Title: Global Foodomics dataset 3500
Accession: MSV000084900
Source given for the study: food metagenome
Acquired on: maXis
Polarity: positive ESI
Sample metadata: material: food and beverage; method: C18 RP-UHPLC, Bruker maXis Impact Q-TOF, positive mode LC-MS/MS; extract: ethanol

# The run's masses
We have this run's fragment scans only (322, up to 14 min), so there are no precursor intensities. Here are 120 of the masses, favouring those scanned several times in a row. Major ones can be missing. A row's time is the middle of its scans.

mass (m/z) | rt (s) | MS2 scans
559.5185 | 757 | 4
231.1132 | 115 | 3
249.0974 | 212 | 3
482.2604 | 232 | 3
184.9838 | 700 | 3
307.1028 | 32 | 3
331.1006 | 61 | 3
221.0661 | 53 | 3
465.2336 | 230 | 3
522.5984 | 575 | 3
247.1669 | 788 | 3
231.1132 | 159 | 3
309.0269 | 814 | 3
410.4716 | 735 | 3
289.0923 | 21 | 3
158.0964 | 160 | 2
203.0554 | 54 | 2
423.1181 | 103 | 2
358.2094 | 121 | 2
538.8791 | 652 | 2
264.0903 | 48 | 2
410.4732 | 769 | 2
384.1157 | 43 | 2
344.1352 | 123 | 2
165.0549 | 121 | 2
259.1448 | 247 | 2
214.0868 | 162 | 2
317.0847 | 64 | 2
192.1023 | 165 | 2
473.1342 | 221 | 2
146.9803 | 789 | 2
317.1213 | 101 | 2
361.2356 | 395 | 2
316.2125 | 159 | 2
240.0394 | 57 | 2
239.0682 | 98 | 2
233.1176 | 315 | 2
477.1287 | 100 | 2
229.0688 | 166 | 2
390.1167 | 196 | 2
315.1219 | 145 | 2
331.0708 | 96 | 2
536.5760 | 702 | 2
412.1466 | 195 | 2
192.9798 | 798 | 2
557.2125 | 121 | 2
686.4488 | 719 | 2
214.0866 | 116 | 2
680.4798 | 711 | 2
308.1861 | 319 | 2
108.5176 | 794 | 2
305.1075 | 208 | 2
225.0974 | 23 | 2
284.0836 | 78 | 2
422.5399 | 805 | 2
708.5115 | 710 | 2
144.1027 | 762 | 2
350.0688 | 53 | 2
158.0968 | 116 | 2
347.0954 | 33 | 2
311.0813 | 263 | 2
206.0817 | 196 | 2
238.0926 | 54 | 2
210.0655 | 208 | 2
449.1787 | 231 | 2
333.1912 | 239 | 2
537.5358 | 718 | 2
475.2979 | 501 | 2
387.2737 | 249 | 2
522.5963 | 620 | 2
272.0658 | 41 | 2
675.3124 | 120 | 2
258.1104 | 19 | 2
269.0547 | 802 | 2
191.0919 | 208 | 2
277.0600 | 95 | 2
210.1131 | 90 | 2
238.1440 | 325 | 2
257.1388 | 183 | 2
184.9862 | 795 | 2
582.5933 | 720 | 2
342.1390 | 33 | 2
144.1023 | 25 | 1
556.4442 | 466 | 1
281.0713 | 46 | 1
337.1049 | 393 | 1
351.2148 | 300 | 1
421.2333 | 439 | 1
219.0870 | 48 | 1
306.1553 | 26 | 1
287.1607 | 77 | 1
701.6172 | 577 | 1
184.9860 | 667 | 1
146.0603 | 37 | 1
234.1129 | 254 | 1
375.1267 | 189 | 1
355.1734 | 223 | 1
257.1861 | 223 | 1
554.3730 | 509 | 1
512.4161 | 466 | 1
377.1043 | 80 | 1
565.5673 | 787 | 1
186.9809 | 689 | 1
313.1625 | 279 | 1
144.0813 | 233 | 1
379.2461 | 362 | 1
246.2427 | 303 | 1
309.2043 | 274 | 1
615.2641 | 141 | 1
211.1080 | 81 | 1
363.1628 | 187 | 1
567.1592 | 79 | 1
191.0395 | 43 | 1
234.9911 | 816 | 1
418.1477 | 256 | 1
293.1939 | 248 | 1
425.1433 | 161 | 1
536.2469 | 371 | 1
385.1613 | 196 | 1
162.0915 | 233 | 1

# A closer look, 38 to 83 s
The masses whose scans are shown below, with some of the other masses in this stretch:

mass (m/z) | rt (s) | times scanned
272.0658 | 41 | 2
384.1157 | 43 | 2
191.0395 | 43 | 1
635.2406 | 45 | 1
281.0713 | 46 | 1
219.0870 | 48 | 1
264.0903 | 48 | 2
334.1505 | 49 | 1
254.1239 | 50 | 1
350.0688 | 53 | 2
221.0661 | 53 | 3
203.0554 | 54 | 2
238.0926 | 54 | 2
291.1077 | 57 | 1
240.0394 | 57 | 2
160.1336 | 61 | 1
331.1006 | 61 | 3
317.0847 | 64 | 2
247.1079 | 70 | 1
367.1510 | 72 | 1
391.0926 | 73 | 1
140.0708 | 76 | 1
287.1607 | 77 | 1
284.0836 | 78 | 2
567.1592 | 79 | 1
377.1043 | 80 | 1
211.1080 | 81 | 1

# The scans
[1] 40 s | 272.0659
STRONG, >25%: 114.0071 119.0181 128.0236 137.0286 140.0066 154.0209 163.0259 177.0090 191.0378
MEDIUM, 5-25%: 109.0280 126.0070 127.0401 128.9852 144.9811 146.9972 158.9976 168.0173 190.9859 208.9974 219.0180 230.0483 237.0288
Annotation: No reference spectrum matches. No formula scored well. Neutral losses: H2O + NH3 to 237.0288, C6H10O4 to 126.0070.

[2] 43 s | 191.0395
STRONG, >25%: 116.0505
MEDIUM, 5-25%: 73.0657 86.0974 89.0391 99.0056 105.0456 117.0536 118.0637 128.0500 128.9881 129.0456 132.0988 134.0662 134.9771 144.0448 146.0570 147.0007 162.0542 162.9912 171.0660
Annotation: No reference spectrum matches. No formula scored well. Fragments with one fitting formula: 128.0500 C9H6N+, 89.0391 C7H5+.

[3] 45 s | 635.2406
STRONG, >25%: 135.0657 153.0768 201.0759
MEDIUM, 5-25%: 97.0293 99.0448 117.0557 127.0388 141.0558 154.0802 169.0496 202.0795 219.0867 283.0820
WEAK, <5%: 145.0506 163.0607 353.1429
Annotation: Ion formula probably C24H43O19+.
Annotated peaks: 283.0820 C13H15O7+; 219.0867 C9H15O6+; 201.0759 C9H13O5+; 169.0496 C8H9O4+; 153.0768 C5H13O5+; 145.0506 C6H9O4+; 141.0558 C7H9O3+; 135.0657 C5H11O4+; 127.0388 C6H7O3+; 117.0557 C5H9O3+; 99.0448 C5H7O2+; 97.0293 C5H5O2+

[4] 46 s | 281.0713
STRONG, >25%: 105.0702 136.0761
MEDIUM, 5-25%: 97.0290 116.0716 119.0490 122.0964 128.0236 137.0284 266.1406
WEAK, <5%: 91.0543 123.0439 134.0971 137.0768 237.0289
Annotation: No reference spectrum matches. No formula scored well. Fragments with one fitting formula: 136.0761 C8H10NO+, 122.0964 C8H12N+, 97.0290 C5H5O2+.

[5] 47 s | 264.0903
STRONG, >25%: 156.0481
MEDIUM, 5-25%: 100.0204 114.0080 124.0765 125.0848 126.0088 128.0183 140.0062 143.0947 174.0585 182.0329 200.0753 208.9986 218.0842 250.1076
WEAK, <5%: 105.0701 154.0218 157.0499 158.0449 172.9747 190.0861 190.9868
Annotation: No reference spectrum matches. Formula candidates: C10H18NO5S+ 0.47. Neutral losses: CH2O2 to 218.0842.

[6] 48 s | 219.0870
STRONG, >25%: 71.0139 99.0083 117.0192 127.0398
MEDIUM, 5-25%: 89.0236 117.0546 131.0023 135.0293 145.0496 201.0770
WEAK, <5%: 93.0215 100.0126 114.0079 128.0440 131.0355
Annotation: C9H15O6+; most likely C9H14O6 as [M+H]+. No structure assigned.
Annotated peaks: 145.0496 C6H9O4+ loss of C3H6O2; 135.0293 C4H7O5+ loss of C5H8O; 127.0398 C6H7O3+ loss of C3H8O3; 117.0546 C5H9O3+; 117.0192 C4H5O4+; 99.0083 C4H3O3+; 89.0236 C3H5O3+

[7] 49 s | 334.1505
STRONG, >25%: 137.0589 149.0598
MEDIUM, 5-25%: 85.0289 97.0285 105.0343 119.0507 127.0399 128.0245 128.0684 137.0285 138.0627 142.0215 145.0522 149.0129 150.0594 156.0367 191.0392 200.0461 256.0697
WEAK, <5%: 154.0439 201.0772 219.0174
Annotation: Tentatively 2-Hydroxy-4-(2-hydroxyethyl)phenyl-beta-D-glucopyranoside, OCCc1ccc(OC2OC(CO)C(O)C(O)C2O)c(O)c1 or a related isomer (C14H20O8, [M+NH4]+). Likely class: Organooxygen compounds. A better scan would help confirm this.
Annotated peaks: 149.0598 C9H9O2+; 137.0589 C8H9O2+; 127.0399 C6H7O3+; 105.0343 C7H5O+; 97.0285 C5H5O2+; 85.0289 C4H5O2+
Candidates for C14H20O8 [M+NH4]+, with the chance of each: 0.10 2-Hydroxy-4-(2-hydroxyethyl)phenyl-beta-D-glucopyranoside, OCCc1ccc(OC2OC(CO)C(O)C(O)C2O)c(O)c1; 0.07 Hydroxytyrosol 1-O-glucoside, OCC1OC(OCCc2ccc(O)c(O)c2)C(O)C(O)C1O; 0.05 Cimidahurinine, OCCc1ccc(O)c(OC2OC(CO)C(O)C(O)C2O)c1; 0.78 none of these

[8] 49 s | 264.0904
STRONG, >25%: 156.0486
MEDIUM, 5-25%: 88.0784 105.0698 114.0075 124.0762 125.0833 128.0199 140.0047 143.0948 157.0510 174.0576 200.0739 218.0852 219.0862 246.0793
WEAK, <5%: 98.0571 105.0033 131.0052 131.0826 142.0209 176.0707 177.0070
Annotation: C10H18NO5S+; most likely C10H17NO5S as [M+H]+. No structure assigned. Likely class: Carboxylic acids and derivatives.
Annotated peaks: 246.0793 C10H16NO4S+ loss of H2O; 218.0852 C9H16NO3S+ loss of CH2O2; 200.0739 C9H14NO2S+ loss of CH2O2 + H2O; 174.0576 C7H12NO2S+ loss of C3H6O3; 156.0486 C7H10NOS+; 124.0762 C7H10NO+; 105.0698 C8H9+

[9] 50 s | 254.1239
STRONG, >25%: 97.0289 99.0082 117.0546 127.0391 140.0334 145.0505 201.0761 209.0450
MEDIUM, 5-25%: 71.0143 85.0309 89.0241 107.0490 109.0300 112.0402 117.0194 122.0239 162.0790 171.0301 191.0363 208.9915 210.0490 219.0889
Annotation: Ion formula probably C9H20NO7+.
Annotated peaks: 201.0761 C9H13O5+ loss of 2 H2O + NH3; 145.0505 C6H9O4+; 127.0391 C6H7O3+; 122.0239 C6H4NO2+; 117.0546 C5H9O3+; 117.0194 C4H5O4+; 112.0402 C5H6NO2+; 107.0490 C7H7O+; 99.0082 C4H3O3+; 97.0289 C5H5O2+; 89.0241 C3H5O3+
Candidates for C9H16O7 [M+NH4]+, with the chance of each: 0.18 COC1OC(CO)C(OC(C)=O)C(O)C1O; 0.12 OCC1OC(OC2CC2O)C(O)C(O)C1O; 0.70 none of these

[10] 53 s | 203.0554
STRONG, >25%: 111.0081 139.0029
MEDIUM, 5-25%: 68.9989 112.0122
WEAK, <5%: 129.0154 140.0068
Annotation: C8H11O6+; most likely C8H10O6 as [M+H]+. No structure assigned. Likely class: Carboxylic acids and derivatives.
Annotated peaks: 111.0081 C5H3O3+ loss of C3H8O3

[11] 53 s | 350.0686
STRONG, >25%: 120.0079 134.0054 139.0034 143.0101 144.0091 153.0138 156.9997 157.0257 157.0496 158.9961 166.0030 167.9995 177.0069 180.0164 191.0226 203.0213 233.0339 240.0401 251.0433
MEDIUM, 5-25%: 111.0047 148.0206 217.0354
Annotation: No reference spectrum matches. No formula scored well. Fragments with one fitting formula: 157.0496 C7H9O4+.

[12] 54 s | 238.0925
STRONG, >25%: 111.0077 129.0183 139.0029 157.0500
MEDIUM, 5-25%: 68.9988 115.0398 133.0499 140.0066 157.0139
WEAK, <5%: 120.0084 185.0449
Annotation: C8H16NO7+; most likely C8H12O7 as [M+NH4]+. No structure assigned. Likely class: Carboxylic acids and derivatives.
Annotated peaks: 185.0449 C8H9O5+ loss of 2 H2O + NH3; 157.0500 C7H9O4+; 157.0139 C6H5O5+; 133.0499 C5H9O4+; 129.0183 C5H5O4+; 115.0398 C5H7O3+; 111.0077 C5H3O3+
Candidates for C8H12O7 [M+NH4]+, with the chance of each: 0.24 2-(2-ethoxy-2-oxoethyl)-2-hydroxybutanedioic acid, CCOC(=O)CC(O)(CC(=O)O)C(=O)O; 0.06 3-ethoxycarbonyl-3-hydroxypentanedioic acid, CCOC(=O)C(O)(CC(=O)O)CC(=O)O; 0.70 none of these

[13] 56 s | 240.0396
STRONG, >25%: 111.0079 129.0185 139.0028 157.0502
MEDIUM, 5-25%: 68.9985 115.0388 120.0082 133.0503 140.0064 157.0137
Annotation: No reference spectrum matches. No formula scored well. Fragments with one fitting formula: 129.0185 C5H5O4+, 111.0079 C5H3O3+.

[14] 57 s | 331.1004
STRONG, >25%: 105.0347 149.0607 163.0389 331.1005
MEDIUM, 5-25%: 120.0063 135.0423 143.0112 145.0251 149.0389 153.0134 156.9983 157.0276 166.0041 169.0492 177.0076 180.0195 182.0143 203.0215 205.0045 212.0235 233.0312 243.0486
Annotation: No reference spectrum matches. No formula scored well.

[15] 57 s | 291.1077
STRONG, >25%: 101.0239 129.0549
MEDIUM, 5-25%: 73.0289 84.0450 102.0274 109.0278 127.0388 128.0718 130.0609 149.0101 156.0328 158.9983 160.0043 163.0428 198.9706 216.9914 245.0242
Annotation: C12H19O8+; most likely C12H18O8 as [M+H]+. No structure assigned. A better scan would help confirm this.
Annotated peaks: 129.0549 C6H9O3+; 127.0388 C6H7O3+; 109.0278 C6H5O2+; 101.0239 C4H5O3+; 73.0289 C3H5O2+
Candidates for C12H18O8 [M+H]+, with the chance of each: 0.40 2,5-dimethyl-4-hydroxy-3(2H)-furanone beta-glucopyranoside, CC1=C(OC2OC(CO)C(O)C(O)C2O)C(=O)C(C)O1; 0.06 CC1=C(OC2OC(CO)C(O)C(O)C2O)C(=O)OC1C; 0.03 CC1=C(OC2OC(CO)C(O)C(O)C2O)OC(C)C1=O; 0.51 none of these

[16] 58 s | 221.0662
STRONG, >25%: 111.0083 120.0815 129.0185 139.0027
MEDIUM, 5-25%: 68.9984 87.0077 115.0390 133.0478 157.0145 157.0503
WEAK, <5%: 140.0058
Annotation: Elutes with scan 12, and the two masses fit one molecule, C8H12O7, as [M+NH4]+ there and [M+H]+ here. From this scan alone: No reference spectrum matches. No formula scored well. Neutral losses: CH2O2 + H2O to 157.0503. Fragments with one fitting formula: 129.0185 C5H5O4+, 115.0390 C5H7O3+, 87.0077 C3H3O3+.

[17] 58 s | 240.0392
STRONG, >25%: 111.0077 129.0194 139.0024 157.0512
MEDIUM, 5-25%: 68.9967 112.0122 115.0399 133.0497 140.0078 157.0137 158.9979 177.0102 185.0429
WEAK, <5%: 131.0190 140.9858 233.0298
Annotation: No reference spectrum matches. No formula scored well. Fragments with one fitting formula: 133.0497 C5H9O4+, 111.0077 C5H3O3+.

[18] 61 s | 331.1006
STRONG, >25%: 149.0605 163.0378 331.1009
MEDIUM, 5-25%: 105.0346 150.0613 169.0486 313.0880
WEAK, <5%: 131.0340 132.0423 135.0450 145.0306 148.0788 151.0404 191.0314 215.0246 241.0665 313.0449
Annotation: Ion formula probably C12H20NaO9+. This ion alone may not settle the call.

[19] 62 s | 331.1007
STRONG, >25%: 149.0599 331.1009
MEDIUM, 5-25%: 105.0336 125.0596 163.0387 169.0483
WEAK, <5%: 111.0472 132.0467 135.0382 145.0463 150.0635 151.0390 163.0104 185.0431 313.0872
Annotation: Ion formula probably C12H20NaO9+. This ion alone may not settle the call.
Annotated peaks: 331.1009 C12H20NaO9+ (precursor); 185.0431 C6H10NaO5+; 169.0483 C6H10NaO4+; 163.0387 C9H7O3+; 151.0390 C8H7O3+; 149.0599 C9H9O2+; 125.0596 C7H9O2+; 105.0336 C7H5O+

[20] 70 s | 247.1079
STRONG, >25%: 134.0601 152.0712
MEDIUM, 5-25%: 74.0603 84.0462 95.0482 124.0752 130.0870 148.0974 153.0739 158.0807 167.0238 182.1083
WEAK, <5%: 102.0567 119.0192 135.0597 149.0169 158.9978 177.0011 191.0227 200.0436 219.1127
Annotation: C13H15N2O3+; most likely C13H14N2O3 as [M+H]+. No structure assigned.
Annotated peaks: 158.0807 C7H12NO3+ loss of C6H3N; 152.0712 C8H10NO2+ loss of C5H5NO; 134.0601 C8H8NO+; 124.0752 C7H10NO+; 74.0603 C3H8NO+

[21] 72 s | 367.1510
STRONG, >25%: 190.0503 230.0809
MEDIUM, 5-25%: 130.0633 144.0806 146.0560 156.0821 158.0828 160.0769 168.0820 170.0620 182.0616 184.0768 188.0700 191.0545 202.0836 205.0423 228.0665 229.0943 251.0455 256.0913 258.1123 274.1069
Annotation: Ion formula probably C17H23N2O7+.
Annotated peaks: 274.1069 C15H16NO4+ loss of C2H7NO3; 258.1123 C15H16NO3+; 230.0809 C13H12NO3+; 229.0943 C10H15NO5+•; 190.0503 C10H8NO3+; 188.0700 C11H10NO2+; 184.0768 C12H10NO+; 144.0806 C10H10N+
Candidates for C17H22N2O7 [M+H]+, with the chance of each: 0.08 1-beta-D-Glucopyranosyl-L-tryptophan, NC(Cc1cn(C2OC(CO)C(O)C(O)C2O)c2ccccc12)C(=O)O; 0.03 Tryptophan 2-C-mannoside, NC(Cc1c(C2OC(CO)C(O)C(O)C2O)[nH]c2ccccc12)C(=O)O; 0.89 none of these

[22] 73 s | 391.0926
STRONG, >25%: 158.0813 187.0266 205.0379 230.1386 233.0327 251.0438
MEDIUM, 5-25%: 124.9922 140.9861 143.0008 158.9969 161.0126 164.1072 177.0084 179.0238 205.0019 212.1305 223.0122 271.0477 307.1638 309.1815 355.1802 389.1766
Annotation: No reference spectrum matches. No formula scored well. Fragments with one fitting formula: 164.1072 C10H14NO+, 158.0813 C7H12NO3+.

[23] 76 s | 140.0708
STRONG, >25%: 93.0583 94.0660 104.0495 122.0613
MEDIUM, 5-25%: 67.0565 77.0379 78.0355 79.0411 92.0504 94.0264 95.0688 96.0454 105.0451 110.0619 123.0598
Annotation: C7H10NO2+; most likely C7H9NO2 as [M+H]+. No structure assigned.
Annotated peaks: 104.0495 C7H6N+ loss of 2 H2O; 96.0454 C5H6NO+ loss of C2H4O; 94.0660 C6H8N+ loss of CH2O2; 93.0583 C6H7N+•; 92.0504 C6H6N+ loss of CH4O2; 79.0411 C5H5N+•; 77.0379 C6H5+ loss of CH5NO2

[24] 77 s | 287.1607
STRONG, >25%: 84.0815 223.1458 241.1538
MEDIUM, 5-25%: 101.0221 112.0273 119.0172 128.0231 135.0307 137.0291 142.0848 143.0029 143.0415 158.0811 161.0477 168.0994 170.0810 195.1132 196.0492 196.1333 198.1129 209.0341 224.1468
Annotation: Ion formula probably C13H23N2O5+. The call may need more than this one scan.

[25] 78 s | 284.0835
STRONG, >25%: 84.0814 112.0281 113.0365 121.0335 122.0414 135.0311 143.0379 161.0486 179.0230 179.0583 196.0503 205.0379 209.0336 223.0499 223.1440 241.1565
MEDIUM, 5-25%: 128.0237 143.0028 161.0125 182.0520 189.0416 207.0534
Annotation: Probably not a sample metabolite as such: calcium adduct ion, CaC8H22NO5S+.

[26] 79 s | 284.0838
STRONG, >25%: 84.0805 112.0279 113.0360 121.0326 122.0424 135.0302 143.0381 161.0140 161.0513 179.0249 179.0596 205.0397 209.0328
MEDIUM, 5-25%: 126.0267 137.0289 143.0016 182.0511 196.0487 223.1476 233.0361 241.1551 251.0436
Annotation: Probably not a sample metabolite as such: calcium adduct ion, CaC8H22NO5S+.

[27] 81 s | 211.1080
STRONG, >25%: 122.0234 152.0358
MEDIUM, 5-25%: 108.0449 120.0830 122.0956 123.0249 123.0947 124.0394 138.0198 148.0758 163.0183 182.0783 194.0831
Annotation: Ion formula probably C10H15N2O3+. The call may need more than this one scan.
Annotated peaks: 148.0758 C9H10NO+ loss of CH5NO2; 124.0394 C6H6NO2+ loss of C4H9NO; 122.0234 C6H4NO2+ loss of C4H11NO; 108.0449 C6H6NO+

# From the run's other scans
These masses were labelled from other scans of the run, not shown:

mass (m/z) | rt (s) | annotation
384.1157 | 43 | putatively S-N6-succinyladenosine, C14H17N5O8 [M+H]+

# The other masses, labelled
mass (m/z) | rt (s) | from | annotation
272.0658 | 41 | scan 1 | no label
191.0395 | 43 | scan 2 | no label
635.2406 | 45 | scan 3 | tentatively C24H43O19+
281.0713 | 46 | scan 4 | no label
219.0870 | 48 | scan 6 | probably C9H14O6 [M+H]+
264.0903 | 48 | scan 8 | probably C10H17NO5S [M+H]+
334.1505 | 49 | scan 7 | tentatively 2-Hydroxy-4-(2-hydroxyethyl)phenyl-beta-D-glucopyranoside or an isomer, C14H20O8 [M+NH4]+
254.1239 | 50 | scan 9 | tentatively C9H20NO7+
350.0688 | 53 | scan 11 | no label
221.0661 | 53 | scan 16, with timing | probably [M+H]+ of the molecule that gives 238.0926 (C8H12O7)
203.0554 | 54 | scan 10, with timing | probably [M+H-H2O]+ of the molecule that gives 238.0926 (C8H12O7)
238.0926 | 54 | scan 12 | probably C8H12O7 [M+NH4]+
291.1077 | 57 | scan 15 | probably C12H18O8 [M+H]+
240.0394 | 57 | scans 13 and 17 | no label
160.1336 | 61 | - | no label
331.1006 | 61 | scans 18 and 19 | tentatively C12H20NaO9+
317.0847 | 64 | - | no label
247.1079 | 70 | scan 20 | probably C13H14N2O3 [M+H]+
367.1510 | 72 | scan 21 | tentatively C17H23N2O7+
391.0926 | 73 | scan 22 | no label
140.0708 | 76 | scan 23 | probably C7H9NO2 [M+H]+
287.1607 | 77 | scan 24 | tentatively C13H23N2O5+
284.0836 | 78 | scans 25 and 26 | probably a calcium adduct ion
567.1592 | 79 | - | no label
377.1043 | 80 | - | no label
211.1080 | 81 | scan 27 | tentatively C10H15N2O3+

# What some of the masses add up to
- At 54 s, 3 masses probably come from one molecule, C8H12O7: 238.0926 [M+NH4]+, 221.0661 [M+H]+ and 203.0554 [M+H-H2O]+.